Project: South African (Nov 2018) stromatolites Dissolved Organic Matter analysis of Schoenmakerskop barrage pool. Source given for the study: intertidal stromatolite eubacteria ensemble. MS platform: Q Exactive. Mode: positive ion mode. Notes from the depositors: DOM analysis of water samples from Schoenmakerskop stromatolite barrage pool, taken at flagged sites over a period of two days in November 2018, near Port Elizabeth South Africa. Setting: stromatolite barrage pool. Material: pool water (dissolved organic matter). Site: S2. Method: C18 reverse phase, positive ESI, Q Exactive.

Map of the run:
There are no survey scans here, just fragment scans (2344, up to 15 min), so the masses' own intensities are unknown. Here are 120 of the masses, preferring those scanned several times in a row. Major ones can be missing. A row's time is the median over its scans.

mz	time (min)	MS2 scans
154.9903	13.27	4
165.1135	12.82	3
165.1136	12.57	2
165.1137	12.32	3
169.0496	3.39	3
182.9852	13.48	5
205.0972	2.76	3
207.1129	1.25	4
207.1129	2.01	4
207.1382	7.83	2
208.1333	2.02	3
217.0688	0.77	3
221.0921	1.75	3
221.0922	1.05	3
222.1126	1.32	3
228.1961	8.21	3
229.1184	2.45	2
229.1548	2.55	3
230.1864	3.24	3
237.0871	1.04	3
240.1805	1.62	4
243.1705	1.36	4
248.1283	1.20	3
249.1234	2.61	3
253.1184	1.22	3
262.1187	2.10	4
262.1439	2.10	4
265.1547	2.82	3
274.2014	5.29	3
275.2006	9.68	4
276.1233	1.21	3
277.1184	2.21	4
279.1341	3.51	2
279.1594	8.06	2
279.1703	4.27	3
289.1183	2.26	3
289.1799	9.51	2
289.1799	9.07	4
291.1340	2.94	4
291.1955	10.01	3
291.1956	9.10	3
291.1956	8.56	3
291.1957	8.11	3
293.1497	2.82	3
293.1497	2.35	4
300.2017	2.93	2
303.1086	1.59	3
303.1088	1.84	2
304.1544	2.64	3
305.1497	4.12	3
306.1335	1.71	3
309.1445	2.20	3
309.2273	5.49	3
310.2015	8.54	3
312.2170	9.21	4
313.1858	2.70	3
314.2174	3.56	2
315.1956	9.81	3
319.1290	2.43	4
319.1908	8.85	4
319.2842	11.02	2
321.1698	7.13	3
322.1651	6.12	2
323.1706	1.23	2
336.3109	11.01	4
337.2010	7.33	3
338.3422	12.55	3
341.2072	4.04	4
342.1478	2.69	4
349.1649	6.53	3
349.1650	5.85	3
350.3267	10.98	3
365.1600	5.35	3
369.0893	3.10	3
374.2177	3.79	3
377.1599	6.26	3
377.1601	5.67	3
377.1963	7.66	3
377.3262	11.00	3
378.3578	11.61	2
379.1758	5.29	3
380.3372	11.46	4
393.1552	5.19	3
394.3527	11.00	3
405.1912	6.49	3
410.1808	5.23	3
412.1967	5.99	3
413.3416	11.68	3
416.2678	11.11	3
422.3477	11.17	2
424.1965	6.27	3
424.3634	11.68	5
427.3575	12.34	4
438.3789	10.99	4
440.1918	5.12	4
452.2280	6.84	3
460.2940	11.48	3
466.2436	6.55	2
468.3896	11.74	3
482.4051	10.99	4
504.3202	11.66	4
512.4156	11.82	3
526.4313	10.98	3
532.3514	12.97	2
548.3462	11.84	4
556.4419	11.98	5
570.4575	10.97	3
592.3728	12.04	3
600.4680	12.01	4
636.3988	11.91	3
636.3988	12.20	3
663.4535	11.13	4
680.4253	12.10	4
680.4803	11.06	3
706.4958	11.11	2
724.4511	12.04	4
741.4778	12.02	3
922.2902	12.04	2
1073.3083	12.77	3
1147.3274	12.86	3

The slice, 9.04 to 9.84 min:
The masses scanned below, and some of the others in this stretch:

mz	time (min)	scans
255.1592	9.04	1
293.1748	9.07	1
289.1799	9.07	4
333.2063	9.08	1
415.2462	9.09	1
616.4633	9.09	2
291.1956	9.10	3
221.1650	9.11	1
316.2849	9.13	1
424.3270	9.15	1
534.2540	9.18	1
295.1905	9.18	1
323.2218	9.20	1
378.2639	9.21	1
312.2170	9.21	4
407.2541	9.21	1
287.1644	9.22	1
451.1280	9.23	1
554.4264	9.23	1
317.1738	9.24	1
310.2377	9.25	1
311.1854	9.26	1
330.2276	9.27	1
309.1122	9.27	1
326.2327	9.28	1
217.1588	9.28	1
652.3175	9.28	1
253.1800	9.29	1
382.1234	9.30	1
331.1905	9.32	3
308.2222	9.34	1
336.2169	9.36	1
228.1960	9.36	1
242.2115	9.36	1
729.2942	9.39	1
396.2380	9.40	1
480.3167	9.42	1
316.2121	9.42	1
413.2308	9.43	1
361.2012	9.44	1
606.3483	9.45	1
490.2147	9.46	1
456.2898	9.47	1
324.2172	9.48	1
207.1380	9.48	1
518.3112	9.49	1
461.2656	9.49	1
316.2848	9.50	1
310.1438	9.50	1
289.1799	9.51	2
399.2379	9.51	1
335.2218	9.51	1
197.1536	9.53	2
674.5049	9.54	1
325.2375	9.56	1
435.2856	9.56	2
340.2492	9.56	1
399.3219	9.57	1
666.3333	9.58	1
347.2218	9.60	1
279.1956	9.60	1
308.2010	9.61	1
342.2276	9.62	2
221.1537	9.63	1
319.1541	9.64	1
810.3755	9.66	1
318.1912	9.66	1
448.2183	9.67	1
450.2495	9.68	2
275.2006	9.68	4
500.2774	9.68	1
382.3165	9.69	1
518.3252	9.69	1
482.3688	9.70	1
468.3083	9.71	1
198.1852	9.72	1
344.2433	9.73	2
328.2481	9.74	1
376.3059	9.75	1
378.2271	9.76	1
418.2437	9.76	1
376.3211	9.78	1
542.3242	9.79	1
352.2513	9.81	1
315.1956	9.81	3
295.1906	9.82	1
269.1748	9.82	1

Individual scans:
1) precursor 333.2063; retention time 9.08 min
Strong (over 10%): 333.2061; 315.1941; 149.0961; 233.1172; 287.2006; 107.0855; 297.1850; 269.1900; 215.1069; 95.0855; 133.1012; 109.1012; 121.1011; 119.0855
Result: Composition C20H29O4+; not identified further.
Peak assignments:
- 333.2061 = precursor
- 297.1850 = C20H25O2+ (2 H2O lost)
- 287.2006 = C19H27O2+ (CH2O2 lost)
- 269.1900 = C19H25O+ (CH2O2 + H2O lost)
- 233.1172 = C14H17O3+
- 215.1069 = C14H15O2+
- 149.0961 = C10H13O+
- 133.1012 = C10H13+
- 119.0855 = C9H11+
- 109.1012 = C8H13+
- 107.0855 = C8H11+
- 95.0855 = C7H11+

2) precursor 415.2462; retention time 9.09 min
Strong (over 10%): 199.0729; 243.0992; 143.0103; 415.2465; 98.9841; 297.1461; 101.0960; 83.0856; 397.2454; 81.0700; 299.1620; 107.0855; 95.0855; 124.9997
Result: [M+H]+ of C18H39O8P; probably bis(2-butoxyethyl) 2-(3-hydroxybutoxy)ethyl phosphate, CCCCOCCOP(=O)(OCCOCCCC)OCCOCCC(C)O or a near isomer.
Peak assignments:
- 415.2465 = precursor
- 299.1620 = C12H28O6P+
- 297.1461 = C12H26O6P+
- 243.0992 = C8H20O6P+
- 199.0729 = C6H16O5P+
- 143.0103 = C2H8O5P+
- 124.9997 = C2H6O4P+
- 107.0855 = C8H11+
- 101.0960 = C6H13O+
- 98.9841 = H4O4P+
- 95.0855 = C7H11+
- 83.0856 = C6H11+
- 81.0700 = C6H9+

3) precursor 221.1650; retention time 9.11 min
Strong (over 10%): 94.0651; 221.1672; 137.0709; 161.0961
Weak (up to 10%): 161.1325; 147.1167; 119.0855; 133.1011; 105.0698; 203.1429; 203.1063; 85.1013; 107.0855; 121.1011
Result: Formula candidates: C13H21N2O+, score 0.84. If right, neutral C13H20N2O, [M+H]+. Under C13H21N2O+: fragment formulas: 161.1325 C12H17+, 161.0961 C11H13O+, 147.1167 C11H15+, 137.0709 C7H9N2O+, 133.1011 C10H13+, 119.0855 C9H11+, 107.0855 C8H11+, 105.0698 C8H9+, 94.0651 C6H8N+, 85.1013 C6H13+. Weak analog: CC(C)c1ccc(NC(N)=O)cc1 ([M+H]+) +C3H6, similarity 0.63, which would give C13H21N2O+.

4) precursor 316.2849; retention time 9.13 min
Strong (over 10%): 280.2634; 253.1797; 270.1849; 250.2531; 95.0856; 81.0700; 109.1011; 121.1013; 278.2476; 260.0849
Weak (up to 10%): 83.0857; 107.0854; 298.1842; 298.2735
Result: Ion formula probably C18H38NO3+.
Peak assignments:
- 298.2735 = C18H36NO2+ (H2O lost)
- 280.2634 = C18H34NO+ (2 H2O lost)
- 250.2531 = C17H32N+
- 109.1011 = C8H13+
- 107.0854 = C8H11+
- 95.0856 = C7H11+
- 83.0857 = C6H11+
- 81.0700 = C6H9+

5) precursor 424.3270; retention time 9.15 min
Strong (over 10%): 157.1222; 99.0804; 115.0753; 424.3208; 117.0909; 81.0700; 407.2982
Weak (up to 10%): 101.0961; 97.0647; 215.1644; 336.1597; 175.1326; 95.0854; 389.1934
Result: [M+NH4]+ of C21H42O7; a weak lead is C=CCOCC(C)OCC(C)OCC(C)OCC(C)OCC(C)OCC(C)O or something close to it.
Peak assignments:
- 215.1644 = C12H23O3+
- 175.1326 = C9H19O3+
- 157.1222 = C9H17O2+
- 117.0909 = C6H13O2+
- 115.0753 = C6H11O2+
- 101.0961 = C6H13O+
- 99.0804 = C6H11O+
- 97.0647 = C6H9O+
- 95.0854 = C7H11+
- 81.0700 = C6H9+
Chance of each structure for C21H42O7 [M+NH4]+:
- 41% C=CCOCC(C)OCC(C)OCC(C)OCC(C)OCC(C)OCC(C)O
- 59% something else

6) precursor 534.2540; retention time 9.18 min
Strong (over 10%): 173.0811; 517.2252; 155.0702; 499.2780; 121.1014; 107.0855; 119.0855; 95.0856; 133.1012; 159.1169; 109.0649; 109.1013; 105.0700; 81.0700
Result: Small ions: 173.0811 C8H13O4+, 159.1169 C12H15+, 155.0702 C8H11O3+, 133.1012 C10H13+, 119.0855 C9H11+, 109.1013 C8H13+, 109.0649 C7H9O+, 107.0855 C8H11+, 105.0700 C8H9+, 95.0856 C7H11+, 81.0700 C6H9+.

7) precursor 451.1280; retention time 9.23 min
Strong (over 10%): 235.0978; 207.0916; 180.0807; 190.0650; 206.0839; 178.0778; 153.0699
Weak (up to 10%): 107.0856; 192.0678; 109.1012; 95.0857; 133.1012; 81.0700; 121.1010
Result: Ion formula probably C22H20ClN6O3+.
Peak assignments:
- 235.0978 = C14H11N4+
- 207.0916 = C14H11N2+
- 206.0839 = C14H10N2+•
- 190.0650 = C14H8N+
- 180.0807 = C13H10N+
- 178.0778 = C14H10+•
- 153.0699 = C12H9+
- 133.1012 = C10H13+
- 109.1012 = C8H13+
- 107.0856 = C8H11+
- 95.0857 = C7H11+
- 81.0700 = C6H9+

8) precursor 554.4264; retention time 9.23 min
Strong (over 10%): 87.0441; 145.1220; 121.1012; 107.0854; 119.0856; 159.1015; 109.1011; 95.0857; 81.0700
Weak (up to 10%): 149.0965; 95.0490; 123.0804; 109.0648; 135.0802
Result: Ion formula probably C28H60NO9+. The call may need more than this one scan.
Peak assignments:
- 159.1015 = C8H15O3+
- 149.0965 = C10H13O+
- 145.1220 = C8H17O2+
- 135.0802 = C9H11O+
- 123.0804 = C8H11O+
- 119.0856 = C9H11+
- 109.1011 = C8H13+
- 109.0648 = C7H9O+
- 107.0854 = C8H11+
- 95.0857 = C7H11+
- 95.0490 = C6H7O+
- 87.0441 = C4H7O2+
- 81.0700 = C6H9+
Chance of each structure for C28H56O9 [M+NH4]+:
- 7% CCCCCCCCCCOCCOCCOCCOCCOCCOCCOCC(=O)OC(C)(C)C
- 3% CCCCCCCCCCCCCCOCCOCCOCCOCCOCCOCCOCC(=O)O
- 3% CCCCCCCCCCCCCCOC(=O)COCCOCCOCCOCCOCCOCCO (in silico)
- 87% something else

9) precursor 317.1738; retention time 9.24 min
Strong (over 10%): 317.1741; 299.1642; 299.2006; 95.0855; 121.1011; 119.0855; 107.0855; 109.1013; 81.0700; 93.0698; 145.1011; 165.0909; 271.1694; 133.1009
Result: Ion formula probably C19H25O4+.
Peak assignments:
- 317.1741 = precursor
- 299.1642 = C19H23O3+ (H2O lost)
- 271.1694 = C18H23O2+ (CH2O2 lost)
- 165.0909 = C10H13O2+
- 145.1011 = C11H13+
- 133.1009 = C10H13+
- 119.0855 = C9H11+
- 109.1013 = C8H13+
- 107.0855 = C8H11+
- 95.0855 = C7H11+
- 93.0698 = C7H9+
- 81.0700 = C6H9+

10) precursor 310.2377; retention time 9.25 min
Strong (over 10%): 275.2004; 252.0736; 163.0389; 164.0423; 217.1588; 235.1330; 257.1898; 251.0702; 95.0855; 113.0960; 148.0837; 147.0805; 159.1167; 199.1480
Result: C18H32NO3+; most likely C18H28O3 as [M+NH4]+. No structure assigned.

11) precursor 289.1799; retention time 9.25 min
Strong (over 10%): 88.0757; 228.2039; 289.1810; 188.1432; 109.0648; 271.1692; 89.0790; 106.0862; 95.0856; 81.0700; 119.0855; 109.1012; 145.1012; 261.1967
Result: Ion formula probably C18H25O3+.

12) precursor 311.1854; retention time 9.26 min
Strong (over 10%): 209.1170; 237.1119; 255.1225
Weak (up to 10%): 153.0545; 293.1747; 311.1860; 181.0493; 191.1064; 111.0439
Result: C17H27O5+; most likely C17H26O5 as [M+H]+. No structure assigned.
Peak assignments:
- 311.1860 = precursor
- 293.1747 = C17H25O4+ (H2O lost)
- 255.1225 = C13H19O5+ (C4H8 lost)
- 237.1119 = C13H17O4+ (C4H10O lost)
- 209.1170 = C12H17O3+
- 191.1064 = C12H15O2+
- 181.0493 = C9H9O4+
- 153.0545 = C8H9O3+
- 111.0439 = C6H7O2+

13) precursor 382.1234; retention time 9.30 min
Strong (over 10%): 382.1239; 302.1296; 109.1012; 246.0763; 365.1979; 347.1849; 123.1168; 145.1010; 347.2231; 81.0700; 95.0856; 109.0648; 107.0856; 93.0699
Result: [M+H]+ of C17H20FN3O4S; a weak lead is COC(=O)c1c(-c2ccc(F)cc2)nc(N(C)S(C)(=O)=O)nc1C(C)C or something close to it. A better scan would help confirm this.
Peak assignments:
- 382.1239 = precursor
- 302.1296 = C16H17FN3O2+ (CH4O2S lost)
- 246.0763 = C13H12NO4+
- 145.1010 = C11H13+
- 123.1168 = C9H15+
- 109.1012 = C8H13+
- 109.0648 = C7H9O+
- 107.0856 = C8H11+
- 95.0856 = C7H11+
- 93.0699 = C7H9+
- 81.0700 = C6H9+
Chance of each structure for C17H20FN3O4S [M+H]+:
- 26% COC(=O)c1c(-c2ccc(F)cc2)nc(N(C)S(C)(=O)=O)nc1C(C)C
- 74% something else

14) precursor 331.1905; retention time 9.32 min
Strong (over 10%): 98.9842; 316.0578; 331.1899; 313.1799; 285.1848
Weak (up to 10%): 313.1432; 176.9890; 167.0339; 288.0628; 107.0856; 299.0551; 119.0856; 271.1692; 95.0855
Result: C20H27O4+; most likely C20H26O4 as [M+H]+. No structure assigned.

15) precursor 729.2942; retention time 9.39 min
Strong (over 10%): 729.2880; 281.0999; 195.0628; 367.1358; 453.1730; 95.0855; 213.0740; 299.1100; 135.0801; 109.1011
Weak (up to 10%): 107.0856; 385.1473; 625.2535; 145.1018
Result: Small ions: 135.0801 C9H11O+, 109.1011 C8H13+, 107.0856 C8H11+, 95.0855 C7H11+.

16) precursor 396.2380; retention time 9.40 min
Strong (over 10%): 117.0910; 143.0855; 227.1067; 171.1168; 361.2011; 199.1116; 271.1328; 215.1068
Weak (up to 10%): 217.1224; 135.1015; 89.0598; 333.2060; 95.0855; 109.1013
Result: C21H34NO6+; most likely C21H30O6 as [M+NH4]+. No structure assigned.
Peak assignments:
- 361.2011 = C21H29O5+ (H2O + NH3 lost)
- 333.2060 = C20H29O4+ (CH5NO2 lost)
- 217.1224 = C14H17O2+
- 215.1068 = C14H15O2+
- 199.1116 = C14H15O+
- 171.1168 = C13H15+
- 143.0855 = C11H11+
- 135.1015 = C6H15O3+
- 117.0910 = C6H13O2+
- 109.1013 = C8H13+
- 95.0855 = C7H11+

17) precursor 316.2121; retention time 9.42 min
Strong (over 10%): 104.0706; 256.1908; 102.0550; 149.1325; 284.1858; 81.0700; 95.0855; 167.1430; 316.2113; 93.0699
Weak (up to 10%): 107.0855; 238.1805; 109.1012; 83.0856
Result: C16H30NO5+; most likely C16H29NO5 as [M+H]+. No structure assigned.
Peak assignments:
- 316.2113 = precursor
- 284.1858 = C15H26NO4+ (CH4O lost)
- 256.1908 = C14H26NO3+ (C2H4O2 lost)
- 238.1805 = C14H24NO2+ (C2H6O3 lost)
- 167.1430 = C11H19O+
- 149.1325 = C11H17+
- 109.1012 = C8H13+
- 107.0855 = C8H11+
- 104.0706 = C4H10NO2+
- 102.0550 = C4H8NO2+
- 95.0855 = C7H11+
- 93.0699 = C7H9+
- 83.0856 = C6H11+
- 81.0700 = C6H9+

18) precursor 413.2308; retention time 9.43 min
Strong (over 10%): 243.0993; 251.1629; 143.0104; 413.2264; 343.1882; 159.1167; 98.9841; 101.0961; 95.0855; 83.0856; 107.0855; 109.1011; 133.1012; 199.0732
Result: C18H38O8P+; most likely C18H37O8P as [M+H]+. No structure assigned. Likely class: Organic phosphoric acids and derivatives.
Peak assignments:
- 413.2264 = precursor
- 343.1882 = C14H32O7P+ (C4H6O lost)
- 243.0993 = C8H20O6P+
- 199.0732 = C6H16O5P+
- 159.1167 = C12H15+
- 143.0104 = C2H8O5P+
- 133.1012 = C10H13+
- 109.1011 = C8H13+
- 107.0855 = C8H11+
- 101.0961 = C6H13O+
- 98.9841 = H4O4P+
- 95.0855 = C7H11+
- 83.0856 = C6H11+

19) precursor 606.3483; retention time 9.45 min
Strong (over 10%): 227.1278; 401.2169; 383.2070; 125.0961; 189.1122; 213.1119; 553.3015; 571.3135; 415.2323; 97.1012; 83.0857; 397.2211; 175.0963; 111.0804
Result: Ion formula probably C29H52NO12+.
Peak assignments:
- 553.3015 = C29H45O10+ (2 H2O + NH3 lost)
- 415.2323 = C21H35O8+
- 401.2169 = C20H33O8+
- 397.2211 = C21H33O7+
- 383.2070 = C20H31O7+
- 227.1278 = C12H19O4+
- 213.1119 = C11H17O4+
- 189.1122 = C9H17O4+
- 175.0963 = C8H15O4+
- 125.0961 = C8H13O+
- 111.0804 = C7H11O+
- 97.1012 = C7H13+
- 83.0857 = C6H11+

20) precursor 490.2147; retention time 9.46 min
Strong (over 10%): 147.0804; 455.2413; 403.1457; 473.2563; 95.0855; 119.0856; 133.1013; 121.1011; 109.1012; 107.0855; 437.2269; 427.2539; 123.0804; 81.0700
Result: Small ions: 133.1013 C10H13+, 123.0804 C8H11O+, 119.0856 C9H11+, 109.1012 C8H13+, 107.0855 C8H11+, 95.0855 C7H11+, 81.0700 C6H9+.

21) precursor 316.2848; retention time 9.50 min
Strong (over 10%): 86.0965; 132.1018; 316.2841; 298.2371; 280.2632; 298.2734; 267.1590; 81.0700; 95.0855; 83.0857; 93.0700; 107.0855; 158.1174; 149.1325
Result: C18H38NO3+; most likely C18H37NO3 as [M+H]+. No structure assigned.
Peak assignments:
- 316.2841 = precursor
- 298.2734 = C18H36NO2+ (H2O lost)
- 280.2632 = C18H34NO+ (2 H2O lost)
- 158.1174 = C8H16NO2+
- 149.1325 = C11H17+
- 132.1018 = C6H14NO2+
- 107.0855 = C8H11+
- 95.0855 = C7H11+
- 93.0700 = C7H9+
- 86.0965 = C5H12N+
- 83.0857 = C6H11+
- 81.0700 = C6H9+

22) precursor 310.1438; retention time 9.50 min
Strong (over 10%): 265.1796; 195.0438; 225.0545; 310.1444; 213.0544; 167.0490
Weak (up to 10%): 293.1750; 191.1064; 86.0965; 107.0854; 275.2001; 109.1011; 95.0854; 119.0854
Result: Ion formula probably C19H20NO3+.
Peak assignments:
- 310.1444 = precursor
- 225.0545 = C14H9O3+ (C5H11N lost)
- 213.0544 = C13H9O3+ (C6H11N lost)
- 195.0438 = C13H7O2+
- 191.1064 = C12H15O2+
- 167.0490 = C12H7O+
- 119.0854 = C9H11+
- 109.1011 = C8H13+
- 107.0854 = C8H11+
- 95.0854 = C7H11+
- 86.0965 = C5H12N+

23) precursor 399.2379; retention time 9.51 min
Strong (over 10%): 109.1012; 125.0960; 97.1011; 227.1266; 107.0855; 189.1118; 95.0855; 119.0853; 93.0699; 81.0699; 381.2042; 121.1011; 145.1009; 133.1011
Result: Formula candidates: C21H35O7+, score 0.81. Under C21H35O7+: assigned product ions: 189.1118 C9H17O4+, 145.1009 C11H13+, 133.1011 C10H13+, 125.0960 C8H13O+, 119.0853 C9H11+, 109.1012 C8H13+, 107.0855 C8H11+, 97.1011 C7H13+, 95.0855 C7H11+, 93.0699 C7H9+, 81.0699 C6H9+. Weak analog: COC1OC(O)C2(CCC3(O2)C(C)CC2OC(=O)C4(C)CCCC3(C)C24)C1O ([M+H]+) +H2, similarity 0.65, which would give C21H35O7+.

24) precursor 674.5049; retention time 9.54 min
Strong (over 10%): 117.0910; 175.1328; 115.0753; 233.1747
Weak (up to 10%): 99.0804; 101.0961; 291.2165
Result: Likely PPG (11), CC(O)COC(C)COC(C)COC(C)COC(C)COC(C)COC(C)COC(C)COC(C)COC(C)COC(C)CO (C33H68O12, [M+NH4]+). Likely class: Organooxygen compounds.
Peak assignments:
- 233.1747 = C12H25O4+
- 175.1328 = C9H19O3+
- 117.0910 = C6H13O2+
- 115.0753 = C6H11O2+
- 101.0961 = C6H13O+
- 99.0804 = C6H11O+
Chance of each structure for C33H68O12 [M+NH4]+:
- 71% PPG (11), CC(O)COC(C)COC(C)COC(C)COC(C)COC(C)COC(C)COC(C)COC(C)COC(C)COC(C)CO
- 29% something else

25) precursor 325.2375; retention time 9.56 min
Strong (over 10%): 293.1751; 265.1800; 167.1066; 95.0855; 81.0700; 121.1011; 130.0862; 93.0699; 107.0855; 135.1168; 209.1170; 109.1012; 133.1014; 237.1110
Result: Composition C19H33O4+; not identified further.
Peak assignments:
- 265.1800 = C16H25O3+ (C3H8O lost)
- 209.1170 = C12H17O3+
- 167.1066 = C10H15O2+
- 135.1168 = C10H15+
- 133.1014 = C10H13+
- 109.1012 = C8H13+
- 107.0855 = C8H11+
- 95.0855 = C7H11+
- 93.0699 = C7H9+
- 81.0700 = C6H9+

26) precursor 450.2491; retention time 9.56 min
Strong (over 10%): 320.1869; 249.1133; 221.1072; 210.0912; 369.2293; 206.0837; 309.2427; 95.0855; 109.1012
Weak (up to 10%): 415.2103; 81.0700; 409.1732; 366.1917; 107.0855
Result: C25H32N5O3+; most likely C25H31N5O3 as [M+H]+. No structure assigned.
Peak assignments:
- 366.1917 = C20H24N5O2+ (C5H8O lost)
- 320.1869 = C19H22N5+
- 249.1133 = C15H13N4+
- 221.1072 = C15H13N2+
- 210.0912 = C14H12NO+
- 206.0837 = C14H10N2+•
- 109.1012 = C8H13+
- 107.0855 = C8H11+
- 95.0855 = C7H11+
- 81.0700 = C6H9+

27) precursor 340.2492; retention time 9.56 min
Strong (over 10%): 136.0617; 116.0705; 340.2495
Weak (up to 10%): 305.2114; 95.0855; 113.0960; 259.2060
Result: Ion formula probably C19H34NO4+. A better scan would help confirm this.

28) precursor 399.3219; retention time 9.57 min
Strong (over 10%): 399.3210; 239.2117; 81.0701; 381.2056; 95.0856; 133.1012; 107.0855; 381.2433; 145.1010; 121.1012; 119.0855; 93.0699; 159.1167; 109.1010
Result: Ion formula probably C22H43N2O4+. The call may need more than this one scan.
Peak assignments:
- 399.3210 = precursor
- 239.2117 = C14H27N2O+
- 159.1167 = C12H15+
- 145.1010 = C11H13+
- 133.1012 = C10H13+
- 119.0855 = C9H11+
- 109.1010 = C8H13+
- 107.0855 = C8H11+
- 95.0856 = C7H11+
- 93.0699 = C7H9+
- 81.0701 = C6H9+

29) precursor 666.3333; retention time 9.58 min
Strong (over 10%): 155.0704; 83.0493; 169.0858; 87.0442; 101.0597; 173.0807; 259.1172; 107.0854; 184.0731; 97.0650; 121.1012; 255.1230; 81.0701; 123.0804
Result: C30H52NO15+; most likely C30H48O15 as [M+NH4]+. No structure assigned. A better scan would help confirm this.
Peak assignments:
- 259.1172 = C12H19O6+
- 255.1230 = C13H19O5+
- 173.0807 = C8H13O4+
- 169.0858 = C9H13O3+
- 155.0704 = C8H11O3+
- 123.0804 = C8H11O+
- 107.0854 = C8H11+
- 101.0597 = C5H9O2+
- 97.0650 = C6H9O+
- 87.0442 = C4H7O2+
- 83.0493 = C5H7O+
- 81.0701 = C6H9+

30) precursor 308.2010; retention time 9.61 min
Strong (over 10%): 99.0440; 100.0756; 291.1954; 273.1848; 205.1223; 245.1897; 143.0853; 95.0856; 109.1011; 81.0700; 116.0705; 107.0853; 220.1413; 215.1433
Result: Ion formula probably C21H26NO+. A better scan would help confirm this.
Peak assignments:
- 215.1433 = C15H19O+ (C6H7N lost)
- 143.0853 = C11H11+
- 109.1011 = C8H13+
- 107.0853 = C8H11+
- 100.0756 = C5H10NO+
- 95.0856 = C7H11+
- 81.0700 = C6H9+

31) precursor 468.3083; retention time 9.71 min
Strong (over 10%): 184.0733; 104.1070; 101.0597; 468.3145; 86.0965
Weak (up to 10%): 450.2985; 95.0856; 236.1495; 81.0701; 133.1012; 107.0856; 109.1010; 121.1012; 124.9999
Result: Fragments are those of a lysophosphatidylcholine. Mass fits LPC 14:0, C22H46NO7P, as [M+H]+.
Peak assignments:
- 450.2985 = C22H45NO6P+ (H2O lost)
- 184.0733 = C5H15NO4P+
- 133.1012 = C10H13+
- 124.9999 = C2H6O4P+
- 109.1010 = C8H13+
- 107.0856 = C8H11+
- 104.1070 = C5H14NO+
- 101.0597 = C5H9O2+
- 95.0856 = C7H11+
- 86.0965 = C5H12N+
- 81.0701 = C6H9+

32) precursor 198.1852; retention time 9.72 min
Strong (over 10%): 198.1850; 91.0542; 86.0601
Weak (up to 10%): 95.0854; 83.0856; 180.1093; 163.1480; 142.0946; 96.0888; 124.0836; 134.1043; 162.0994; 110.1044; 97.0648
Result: C12H24NO+; most likely C12H23NO as [M+H]+. No structure assigned.
Peak assignments:
- 198.1850 = precursor
- 163.1480 = C12H19+ (H2O + NH3 lost)
- 97.0648 = C6H9O+
- 95.0854 = C7H11+
- 91.0542 = C7H7+
- 86.0601 = C4H8NO+
- 83.0856 = C6H11+

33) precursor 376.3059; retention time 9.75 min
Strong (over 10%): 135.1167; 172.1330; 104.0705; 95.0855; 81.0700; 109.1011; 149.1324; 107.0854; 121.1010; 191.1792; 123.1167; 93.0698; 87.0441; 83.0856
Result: Ion formula probably C20H42NO5+.
Peak assignments:
- 191.1792 = C14H23+
- 172.1330 = C9H18NO2+
- 149.1324 = C11H17+
- 135.1167 = C10H15+
- 123.1167 = C9H15+
- 109.1011 = C8H13+
- 107.0854 = C8H11+
- 95.0855 = C7H11+
- 93.0698 = C7H9+
- 87.0441 = C4H7O2+
- 83.0856 = C6H11+
- 81.0700 = C6H9+

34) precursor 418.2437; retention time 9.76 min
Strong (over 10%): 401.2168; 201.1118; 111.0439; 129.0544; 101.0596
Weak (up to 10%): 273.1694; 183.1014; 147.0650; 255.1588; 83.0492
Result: Composition C20H36NO8+; not identified further. Likely class: Carboxylic acids and derivatives.
Peak assignments:
- 401.2168 = C20H33O8+ (NH3 lost)
- 273.1694 = C14H25O5+
- 255.1588 = C14H23O4+
- 201.1118 = C10H17O4+
- 183.1014 = C10H15O3+
- 147.0650 = C6H11O4+
- 129.0544 = C6H9O3+
- 111.0439 = C6H7O2+
- 101.0596 = C5H9O2+
- 83.0492 = C5H7O+

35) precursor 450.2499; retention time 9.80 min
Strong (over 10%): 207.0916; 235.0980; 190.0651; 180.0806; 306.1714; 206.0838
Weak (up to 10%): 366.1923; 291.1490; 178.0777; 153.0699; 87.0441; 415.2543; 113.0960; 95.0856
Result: Tentatively CCCCC(=O)N(Cc1ccc(-c2ccccc2-c2nn[nH]n2)cc1)C(C(=O)OC)C(C)C (C25H31N5O3, [M+H]+). Likely class: Carboxylic acids and derivatives.
Peak assignments:
- 366.1923 = C20H24N5O2+ (C5H8O lost)
- 306.1714 = C18H20N5+
- 291.1490 = C19H19N2O+
- 235.0980 = C14H11N4+
- 207.0916 = C14H11N2+
- 206.0838 = C14H10N2+•
- 190.0651 = C14H8N+
- 180.0806 = C13H10N+
- 153.0699 = C12H9+
- 113.0960 = C7H13O+
- 95.0856 = C7H11+
- 87.0441 = C4H7O2+
Chance of each structure for C25H31N5O3 [M+H]+:
- 57% CCCCC(=O)N(Cc1ccc(-c2ccccc2-c2nn[nH]n2)cc1)C(C(=O)OC)C(C)C
- 4% CCCCC(=O)N(Cc1ccc(-c2ccccc2-c2nn[nH]n2)cc1)C(CCC)C(=O)OC
- 39% something else

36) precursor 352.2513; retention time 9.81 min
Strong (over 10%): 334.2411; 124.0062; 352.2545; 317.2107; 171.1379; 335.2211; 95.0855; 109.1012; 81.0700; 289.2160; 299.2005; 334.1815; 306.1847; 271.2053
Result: C17H38NO4S+; most likely C17H37NO4S as [M+H]+. No structure assigned.
Peak assignments:
- 352.2545 = precursor
- 334.2411 = C17H36NO3S+ (H2O lost)
- 171.1379 = C10H19O2+
- 124.0062 = C2H6NO3S+
- 109.1012 = C8H13+
- 95.0855 = C7H11+
- 81.0700 = C6H9+

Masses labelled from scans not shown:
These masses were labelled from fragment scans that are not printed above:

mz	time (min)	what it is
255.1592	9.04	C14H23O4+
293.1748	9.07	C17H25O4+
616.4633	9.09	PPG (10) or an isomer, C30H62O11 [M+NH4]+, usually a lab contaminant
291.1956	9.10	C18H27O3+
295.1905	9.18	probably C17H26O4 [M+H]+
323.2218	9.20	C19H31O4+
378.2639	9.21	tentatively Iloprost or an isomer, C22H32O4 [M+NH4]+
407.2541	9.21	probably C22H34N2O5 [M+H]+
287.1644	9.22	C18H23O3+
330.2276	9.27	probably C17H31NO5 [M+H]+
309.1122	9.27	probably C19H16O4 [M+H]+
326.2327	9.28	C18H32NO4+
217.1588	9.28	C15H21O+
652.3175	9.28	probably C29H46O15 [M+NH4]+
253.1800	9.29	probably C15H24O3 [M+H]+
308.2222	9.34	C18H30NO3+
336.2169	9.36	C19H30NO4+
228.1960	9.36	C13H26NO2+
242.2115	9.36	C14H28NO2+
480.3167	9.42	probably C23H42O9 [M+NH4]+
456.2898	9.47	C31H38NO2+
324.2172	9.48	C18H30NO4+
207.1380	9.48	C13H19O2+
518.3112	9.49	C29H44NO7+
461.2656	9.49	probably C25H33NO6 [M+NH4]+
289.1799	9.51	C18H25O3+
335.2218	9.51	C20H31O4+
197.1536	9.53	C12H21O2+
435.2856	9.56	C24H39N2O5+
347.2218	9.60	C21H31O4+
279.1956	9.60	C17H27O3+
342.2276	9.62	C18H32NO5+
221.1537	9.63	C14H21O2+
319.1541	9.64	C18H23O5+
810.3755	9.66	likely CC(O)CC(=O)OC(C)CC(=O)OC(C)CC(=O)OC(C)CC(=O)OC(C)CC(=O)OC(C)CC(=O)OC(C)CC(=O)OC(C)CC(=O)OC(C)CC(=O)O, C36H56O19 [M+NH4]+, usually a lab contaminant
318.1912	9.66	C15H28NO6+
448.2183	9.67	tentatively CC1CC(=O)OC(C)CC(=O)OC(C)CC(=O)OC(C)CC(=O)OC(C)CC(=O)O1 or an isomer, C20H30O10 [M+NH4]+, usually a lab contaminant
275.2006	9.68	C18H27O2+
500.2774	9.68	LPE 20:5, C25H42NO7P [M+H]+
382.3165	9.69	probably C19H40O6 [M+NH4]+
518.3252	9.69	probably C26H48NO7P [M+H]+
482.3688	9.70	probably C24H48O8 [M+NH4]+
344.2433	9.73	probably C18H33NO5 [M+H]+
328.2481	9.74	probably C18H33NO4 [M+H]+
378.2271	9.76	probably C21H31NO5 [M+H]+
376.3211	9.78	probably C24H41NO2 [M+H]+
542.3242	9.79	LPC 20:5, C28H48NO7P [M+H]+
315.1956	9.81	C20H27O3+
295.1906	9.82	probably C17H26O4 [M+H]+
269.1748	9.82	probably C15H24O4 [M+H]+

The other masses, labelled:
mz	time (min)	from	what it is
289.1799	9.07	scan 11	tentatively C18H25O3+
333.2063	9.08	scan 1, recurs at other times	C20H29O4+ (perhaps background, or a peak's tail)
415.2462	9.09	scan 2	likely bis(2-butoxyethyl) 2-(3-hydroxybutoxy)ethyl phosphate or an isomer, C18H39O8P [M+H]+, usually a lab contaminant
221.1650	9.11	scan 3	unlabelled
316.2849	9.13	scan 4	tentatively C18H38NO3+
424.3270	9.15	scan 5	tentatively C=CCOCC(C)OCC(C)OCC(C)OCC(C)OCC(C)OCC(C)O or an isomer, C21H42O7 [M+NH4]+, usually a lab contaminant
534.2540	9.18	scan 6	unlabelled
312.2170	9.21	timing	probably [M+H-H2O]+ of the molecule that gives 330.2276 (C17H31NO5)
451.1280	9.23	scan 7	tentatively C22H20ClN6O3+
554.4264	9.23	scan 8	tentatively C28H60NO9+
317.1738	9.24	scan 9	tentatively C19H25O4+
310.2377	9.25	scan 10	probably C18H28O3 [M+NH4]+
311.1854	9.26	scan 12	probably C17H26O5 [M+H]+
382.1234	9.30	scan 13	tentatively COC(=O)c1c(-c2ccc(F)cc2)nc(N(C)S(C)(=O)=O)nc1C(C)C or an isomer, C17H20FN3O4S [M+H]+
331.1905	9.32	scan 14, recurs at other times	probably C20H26O4 [M+H]+ (perhaps background, or a peak's tail)
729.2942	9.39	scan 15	unlabelled
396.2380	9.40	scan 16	probably C21H30O6 [M+NH4]+
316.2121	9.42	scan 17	probably C16H29NO5 [M+H]+
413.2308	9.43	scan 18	probably C18H37O8P [M+H]+
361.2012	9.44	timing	probably [M+H-H2O]+ of the molecule that gives 396.2380 (C21H30O6)
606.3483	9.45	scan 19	tentatively C29H52NO12+
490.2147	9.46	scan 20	unlabelled
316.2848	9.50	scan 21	probably C18H37NO3 [M+H]+
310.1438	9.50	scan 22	tentatively C19H20NO3+
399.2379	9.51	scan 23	unlabelled
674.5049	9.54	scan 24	likely PPG (11), C33H68O12 [M+NH4]+, usually a lab contaminant
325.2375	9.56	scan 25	C19H33O4+
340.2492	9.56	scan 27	tentatively C19H34NO4+
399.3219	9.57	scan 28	tentatively C22H43N2O4+
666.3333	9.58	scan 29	probably C30H48O15 [M+NH4]+
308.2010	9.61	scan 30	tentatively C21H26NO+
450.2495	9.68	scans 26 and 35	tentatively CCCCC(=O)N(Cc1ccc(-c2ccccc2-c2nn[nH]n2)cc1)C(C(=O)OC)C(C)C, C25H31N5O3 [M+H]+
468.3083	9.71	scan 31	LPC 14:0, C22H46NO7P [M+H]+
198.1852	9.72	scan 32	probably C12H23NO [M+H]+
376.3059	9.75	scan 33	tentatively C20H42NO5+
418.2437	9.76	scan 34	C20H36NO8+
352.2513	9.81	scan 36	probably C17H37NO4S [M+H]+

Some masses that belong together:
- At 9.27 min, 2 masses probably come from one molecule, C17H31NO5: 330.2276 [M+H]+ and 312.2170 [M+H-H2O]+.
- At 9.40 min, 2 masses probably come from one molecule, C21H30O6: 396.2380 [M+NH4]+ and 361.2012 [M+H-H2O]+.